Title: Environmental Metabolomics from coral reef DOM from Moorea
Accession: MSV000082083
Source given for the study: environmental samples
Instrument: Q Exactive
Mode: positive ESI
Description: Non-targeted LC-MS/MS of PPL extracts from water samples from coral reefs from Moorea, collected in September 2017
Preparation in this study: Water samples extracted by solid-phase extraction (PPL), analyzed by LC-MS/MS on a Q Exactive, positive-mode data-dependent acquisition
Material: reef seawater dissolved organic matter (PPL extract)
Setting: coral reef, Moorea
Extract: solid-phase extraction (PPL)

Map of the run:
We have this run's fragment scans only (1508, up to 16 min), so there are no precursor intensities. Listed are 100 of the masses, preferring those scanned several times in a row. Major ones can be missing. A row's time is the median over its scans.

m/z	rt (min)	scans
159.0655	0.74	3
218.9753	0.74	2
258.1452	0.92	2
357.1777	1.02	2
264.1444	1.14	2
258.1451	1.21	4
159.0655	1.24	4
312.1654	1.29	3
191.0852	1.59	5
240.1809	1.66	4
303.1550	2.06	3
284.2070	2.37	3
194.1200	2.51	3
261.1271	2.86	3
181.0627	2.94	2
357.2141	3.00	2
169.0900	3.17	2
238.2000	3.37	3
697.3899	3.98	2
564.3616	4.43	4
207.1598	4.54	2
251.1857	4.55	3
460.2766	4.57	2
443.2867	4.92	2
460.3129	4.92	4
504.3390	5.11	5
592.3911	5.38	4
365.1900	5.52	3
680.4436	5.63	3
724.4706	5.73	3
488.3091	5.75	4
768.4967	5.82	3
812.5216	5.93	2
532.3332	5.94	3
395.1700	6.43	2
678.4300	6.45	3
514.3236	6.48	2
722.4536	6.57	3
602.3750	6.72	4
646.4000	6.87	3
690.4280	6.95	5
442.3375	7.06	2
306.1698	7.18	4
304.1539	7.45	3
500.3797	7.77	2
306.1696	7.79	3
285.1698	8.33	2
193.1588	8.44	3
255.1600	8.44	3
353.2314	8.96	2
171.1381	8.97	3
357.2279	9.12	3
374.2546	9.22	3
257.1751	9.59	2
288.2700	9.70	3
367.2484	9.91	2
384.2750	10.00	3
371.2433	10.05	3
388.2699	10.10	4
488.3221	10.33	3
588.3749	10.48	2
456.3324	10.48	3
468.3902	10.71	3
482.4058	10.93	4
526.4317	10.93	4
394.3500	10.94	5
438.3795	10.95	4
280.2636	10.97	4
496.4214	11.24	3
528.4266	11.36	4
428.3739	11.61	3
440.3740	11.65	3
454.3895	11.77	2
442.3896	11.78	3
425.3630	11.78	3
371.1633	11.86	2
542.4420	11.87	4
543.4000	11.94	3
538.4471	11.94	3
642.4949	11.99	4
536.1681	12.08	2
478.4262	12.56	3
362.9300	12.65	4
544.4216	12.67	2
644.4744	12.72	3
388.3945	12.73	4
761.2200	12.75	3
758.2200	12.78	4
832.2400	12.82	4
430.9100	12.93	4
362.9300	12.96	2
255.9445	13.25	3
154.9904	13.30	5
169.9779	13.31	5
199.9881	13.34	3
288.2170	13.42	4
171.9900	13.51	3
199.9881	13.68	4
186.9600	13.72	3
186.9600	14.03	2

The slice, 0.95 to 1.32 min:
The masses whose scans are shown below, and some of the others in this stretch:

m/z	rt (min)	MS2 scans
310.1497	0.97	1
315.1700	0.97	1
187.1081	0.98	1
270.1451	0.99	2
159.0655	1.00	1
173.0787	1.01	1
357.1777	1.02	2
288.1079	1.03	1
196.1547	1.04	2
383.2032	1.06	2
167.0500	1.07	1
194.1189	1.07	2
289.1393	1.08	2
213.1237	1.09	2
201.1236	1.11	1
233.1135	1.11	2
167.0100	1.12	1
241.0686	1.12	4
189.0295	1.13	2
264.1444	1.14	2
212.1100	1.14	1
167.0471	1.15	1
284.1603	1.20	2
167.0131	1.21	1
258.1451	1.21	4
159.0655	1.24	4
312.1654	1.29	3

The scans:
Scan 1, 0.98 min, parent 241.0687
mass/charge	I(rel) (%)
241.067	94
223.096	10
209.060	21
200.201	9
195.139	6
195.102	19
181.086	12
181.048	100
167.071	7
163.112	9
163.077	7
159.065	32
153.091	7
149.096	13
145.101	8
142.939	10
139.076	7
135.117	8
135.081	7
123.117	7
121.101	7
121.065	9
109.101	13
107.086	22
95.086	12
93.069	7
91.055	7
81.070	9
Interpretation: Mass differences fit C2H4O2 to 181.048. By mass alone: 159.065 C7H11O4+, 139.076 C8H11O2+, 91.055 C7H7+, 81.070 C6H9+. Ranked ion formulas (unconfirmed): C9H14NaO6+ 0.10.

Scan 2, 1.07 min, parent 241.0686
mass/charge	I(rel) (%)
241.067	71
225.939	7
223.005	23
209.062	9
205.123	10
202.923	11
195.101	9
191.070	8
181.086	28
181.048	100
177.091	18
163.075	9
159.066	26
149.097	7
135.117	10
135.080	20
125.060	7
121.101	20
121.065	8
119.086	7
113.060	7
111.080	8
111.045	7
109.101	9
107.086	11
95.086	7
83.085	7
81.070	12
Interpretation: Tentatively triacetin, CC(=O)OCC(COC(C)=O)OC(C)=O (C9H14O6, [M+Na]+).
Candidates for C9H14O6 [M+Na]+, with the chance of each: triacetin, CC(=O)OCC(COC(C)=O)OC(C)=O 0.56 | not listed 0.44
Assigned peaks: 241.067: precursor | 181.048: C7H10NaO4+ | 159.066: C7H11O4+ | 125.060: C7H9O2+ | 121.065: C8H9O+ | 113.060: C6H9O2+ | 111.080: C7H11O+ | 111.045: C6H7O2+ | 95.086: C7H11+ | 83.085: C6H11+ | 81.070: C6H9+

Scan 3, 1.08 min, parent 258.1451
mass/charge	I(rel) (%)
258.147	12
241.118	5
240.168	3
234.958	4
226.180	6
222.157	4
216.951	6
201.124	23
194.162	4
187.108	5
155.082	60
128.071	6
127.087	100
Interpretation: C11H20N3O4+; most likely C11H19N3O4 as [M+H]+. No structure assigned. Class: Polypeptides.
Candidates for C11H19N3O4 [M+H]+, with the chance of each: COC(=O)C(C)NC(=O)C1CCCN1C(=O)CN (in silico) 0.21 | not listed 0.79
Assigned peaks: 258.147: precursor | 241.118: C11H17N2O4+ | 201.124: C9H17N2O3+ | 187.108: C8H15N2O3+ | 155.082: C7H11N2O2+ | 128.071: C6H10NO2+ | 127.087: C6H11N2O+

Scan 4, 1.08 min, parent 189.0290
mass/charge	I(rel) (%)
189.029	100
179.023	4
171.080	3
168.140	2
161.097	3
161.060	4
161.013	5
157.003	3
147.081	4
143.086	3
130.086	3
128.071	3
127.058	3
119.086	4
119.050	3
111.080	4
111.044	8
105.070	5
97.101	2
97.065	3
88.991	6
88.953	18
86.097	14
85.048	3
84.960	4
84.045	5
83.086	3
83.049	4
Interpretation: Mass differences fit CH4O to 157.003. By mass alone: 111.044 C6H7O2+.

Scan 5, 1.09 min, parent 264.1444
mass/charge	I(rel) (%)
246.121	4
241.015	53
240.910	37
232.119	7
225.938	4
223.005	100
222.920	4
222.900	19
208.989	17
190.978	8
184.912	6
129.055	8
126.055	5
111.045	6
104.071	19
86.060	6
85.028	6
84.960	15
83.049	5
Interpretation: Composition C11H22NO6+; not identified further. A better scan would help confirm this. Some main peaks are unassigned, so the spectrum may be mixed.

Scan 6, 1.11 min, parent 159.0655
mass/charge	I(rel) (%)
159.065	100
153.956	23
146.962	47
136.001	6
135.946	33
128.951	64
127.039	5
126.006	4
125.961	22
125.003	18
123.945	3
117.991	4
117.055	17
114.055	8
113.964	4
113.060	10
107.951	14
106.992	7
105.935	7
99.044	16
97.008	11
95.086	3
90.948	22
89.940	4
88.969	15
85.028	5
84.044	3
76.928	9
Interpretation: Reads as inorganic or metal-containing ion.

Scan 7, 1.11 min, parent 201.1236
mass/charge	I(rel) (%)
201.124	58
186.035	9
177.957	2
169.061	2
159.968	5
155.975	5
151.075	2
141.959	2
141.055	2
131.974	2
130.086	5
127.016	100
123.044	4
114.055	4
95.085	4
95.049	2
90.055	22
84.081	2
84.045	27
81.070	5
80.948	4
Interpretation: Best ion formula, uncertain: C9H17N2O3+.

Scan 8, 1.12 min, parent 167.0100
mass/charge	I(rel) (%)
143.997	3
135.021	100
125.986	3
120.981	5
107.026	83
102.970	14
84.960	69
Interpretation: Likely calcium adduct ion: CaC2H9NO5+.

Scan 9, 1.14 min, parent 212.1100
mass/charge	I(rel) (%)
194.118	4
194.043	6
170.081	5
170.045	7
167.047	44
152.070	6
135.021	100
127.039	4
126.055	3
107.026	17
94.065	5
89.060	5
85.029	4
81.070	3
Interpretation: By mass alone: 94.065 C6H8N+.

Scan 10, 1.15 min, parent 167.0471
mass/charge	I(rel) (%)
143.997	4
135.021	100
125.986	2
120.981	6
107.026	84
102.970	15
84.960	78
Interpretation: Mass differences fit CH4O to 135.021, C2H4O2 to 107.026.

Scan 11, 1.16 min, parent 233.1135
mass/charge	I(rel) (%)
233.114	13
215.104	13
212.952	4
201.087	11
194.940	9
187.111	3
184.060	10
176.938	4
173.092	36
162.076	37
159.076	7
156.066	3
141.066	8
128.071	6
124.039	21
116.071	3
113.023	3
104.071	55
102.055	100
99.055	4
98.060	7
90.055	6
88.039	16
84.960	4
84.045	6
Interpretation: C9H17N2O5+; most likely C9H16N2O5 as [M+H]+. No structure assigned.
Assigned peaks: 233.114: precursor | 215.104: C9H15N2O4+ | 201.087: C8H13N2O4+ | 184.060: C8H10NO4+ | 173.092: C7H13N2O3+ | 162.076: C6H12NO4+ | 159.076: C6H11N2O3+ | 141.066: C6H9N2O2+ | 128.071: C6H10NO2+ | 124.039: C6H6NO2+ | 104.071: C4H10NO2+ | 102.055: C4H8NO2+ | 99.055: C4H7N2O+ | 98.060: C5H8NO+ | 90.055: C3H8NO2+ | 88.039: C3H6NO2+ | 84.045: C4H6NO+

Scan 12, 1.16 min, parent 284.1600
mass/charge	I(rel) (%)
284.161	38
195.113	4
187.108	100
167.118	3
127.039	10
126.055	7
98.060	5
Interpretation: C13H22N3O4+; most likely C13H21N3O4 as [M+H]+. No structure assigned.
Candidates for C13H21N3O4 [M+H]+, with the chance of each: Pro-Pro-Ala, CC(NC(=O)C1CCCN1C(=O)C1CCCN1)C(=O)O 0.48 | not listed 0.52
Assigned peaks: 284.161: precursor | 187.108: C8H15N2O3+ | 127.039: C6H7O3+ | 126.055: C6H8NO2+ | 98.060: C5H8NO+

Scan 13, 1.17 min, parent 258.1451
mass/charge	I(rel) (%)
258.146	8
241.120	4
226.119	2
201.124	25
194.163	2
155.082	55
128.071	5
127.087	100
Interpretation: C11H20N3O4+; most likely C11H19N3O4 as [M+H]+. No structure assigned.
Candidates for C11H19N3O4 [M+H]+, with the chance of each: COC(=O)C(C)NC(=O)C1CCCN1C(=O)CN (in silico) 0.21 | not listed 0.79
Assigned peaks: 258.146: precursor | 201.124: C9H17N2O3+ | 155.082: C7H11N2O2+ | 128.071: C6H10NO2+ | 127.087: C6H11N2O+

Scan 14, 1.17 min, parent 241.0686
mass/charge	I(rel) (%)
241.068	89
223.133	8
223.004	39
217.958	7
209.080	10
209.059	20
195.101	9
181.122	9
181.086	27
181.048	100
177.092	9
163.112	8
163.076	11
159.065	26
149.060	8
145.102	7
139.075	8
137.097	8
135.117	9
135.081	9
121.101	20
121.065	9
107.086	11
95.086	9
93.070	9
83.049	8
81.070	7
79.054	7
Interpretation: Tentatively triacetin, CC(=O)OCC(COC(C)=O)OC(C)=O or a related isomer (C9H14O6, [M+Na]+).
Assigned peaks: 241.068: precursor | 181.048: C7H10NaO4+ | 159.065: C7H11O4+ | 149.060: C9H9O2+ | 139.075: C8H11O2+ | 121.065: C8H9O+ | 95.086: C7H11+ | 93.070: C7H9+ | 83.049: C5H7O+ | 81.070: C6H9+ | 79.054: C6H7+

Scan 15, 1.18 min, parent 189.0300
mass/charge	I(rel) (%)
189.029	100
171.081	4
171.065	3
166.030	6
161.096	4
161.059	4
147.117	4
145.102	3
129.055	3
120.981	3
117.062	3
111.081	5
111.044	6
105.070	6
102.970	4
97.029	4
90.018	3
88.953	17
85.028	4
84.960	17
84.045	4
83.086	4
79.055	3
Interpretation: By mass alone: 129.055 C6H9O3+, 111.044 C6H7O2+, 105.070 C8H9+, 97.029 C5H5O2+, 85.028 C4H5O2+, 79.055 C6H7+.

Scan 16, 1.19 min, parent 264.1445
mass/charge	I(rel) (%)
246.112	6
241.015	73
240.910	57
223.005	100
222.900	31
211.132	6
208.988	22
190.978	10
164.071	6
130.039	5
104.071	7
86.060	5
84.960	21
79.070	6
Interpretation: Composition C11H22NO6+; not identified further. A better scan would help confirm this. Some main peaks are unassigned, so the spectrum may be mixed.

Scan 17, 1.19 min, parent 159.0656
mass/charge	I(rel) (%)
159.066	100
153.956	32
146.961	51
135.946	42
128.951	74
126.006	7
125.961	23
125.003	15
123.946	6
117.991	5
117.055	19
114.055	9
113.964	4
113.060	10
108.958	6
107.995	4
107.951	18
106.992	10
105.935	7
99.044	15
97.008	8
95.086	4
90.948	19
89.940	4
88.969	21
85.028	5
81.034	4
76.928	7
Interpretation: Reads as inorganic or metal-containing ion. May be an in-source fragment.

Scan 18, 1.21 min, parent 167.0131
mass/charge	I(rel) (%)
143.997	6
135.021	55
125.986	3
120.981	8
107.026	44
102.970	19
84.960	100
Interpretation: Reads as inorganic or metal-containing ion. A better scan would help confirm this.

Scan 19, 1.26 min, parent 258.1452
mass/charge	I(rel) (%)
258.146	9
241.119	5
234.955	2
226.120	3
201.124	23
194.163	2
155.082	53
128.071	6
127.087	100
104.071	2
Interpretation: C11H20N3O4+; most likely C11H19N3O4 as [M+H]+. No structure assigned. Class: Polypeptides.
Candidates for C11H19N3O4 [M+H]+, with the chance of each: COC(=O)C(C)NC(=O)C1CCCN1C(=O)CN (in silico) 0.21 | not listed 0.79
Assigned peaks: 258.146: precursor | 241.119: C11H17N2O4+ | 201.124: C9H17N2O3+ | 155.082: C7H11N2O2+ | 128.071: C6H10NO2+ | 127.087: C6H11N2O+

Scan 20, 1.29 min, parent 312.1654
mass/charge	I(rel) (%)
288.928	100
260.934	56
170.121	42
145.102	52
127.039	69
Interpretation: Best ion formula, uncertain: C12H26NO8+. Another ion of the same compound would help confirm this.

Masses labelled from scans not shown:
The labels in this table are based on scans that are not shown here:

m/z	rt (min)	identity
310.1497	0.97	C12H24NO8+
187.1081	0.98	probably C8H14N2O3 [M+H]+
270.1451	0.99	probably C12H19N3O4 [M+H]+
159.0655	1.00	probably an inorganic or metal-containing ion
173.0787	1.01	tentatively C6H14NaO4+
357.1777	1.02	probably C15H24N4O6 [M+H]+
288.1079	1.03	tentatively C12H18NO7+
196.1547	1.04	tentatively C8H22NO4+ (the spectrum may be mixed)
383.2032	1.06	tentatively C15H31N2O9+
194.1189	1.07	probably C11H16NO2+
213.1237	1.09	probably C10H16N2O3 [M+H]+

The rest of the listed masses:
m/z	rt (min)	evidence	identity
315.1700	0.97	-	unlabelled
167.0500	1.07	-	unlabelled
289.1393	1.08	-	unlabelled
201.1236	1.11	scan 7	tentatively C9H17N2O3+
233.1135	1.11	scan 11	probably C9H16N2O5 [M+H]+
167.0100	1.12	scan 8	probably a calcium adduct ion
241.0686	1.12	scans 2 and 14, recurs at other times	tentatively triacetin, C9H14O6 [M+Na]+ (perhaps background, or a peak's tail)
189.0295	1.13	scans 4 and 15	unlabelled
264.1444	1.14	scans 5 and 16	probably C11H22NO6+ (the spectrum may be mixed)
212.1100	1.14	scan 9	unlabelled
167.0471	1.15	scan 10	unlabelled
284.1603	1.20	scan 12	probably C13H21N3O4 [M+H]+
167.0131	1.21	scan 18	probably an inorganic or metal-containing ion
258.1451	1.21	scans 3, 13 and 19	probably C11H19N3O4 [M+H]+
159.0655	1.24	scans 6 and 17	probably an inorganic or metal-containing ion
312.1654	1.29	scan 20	tentatively C12H26NO8+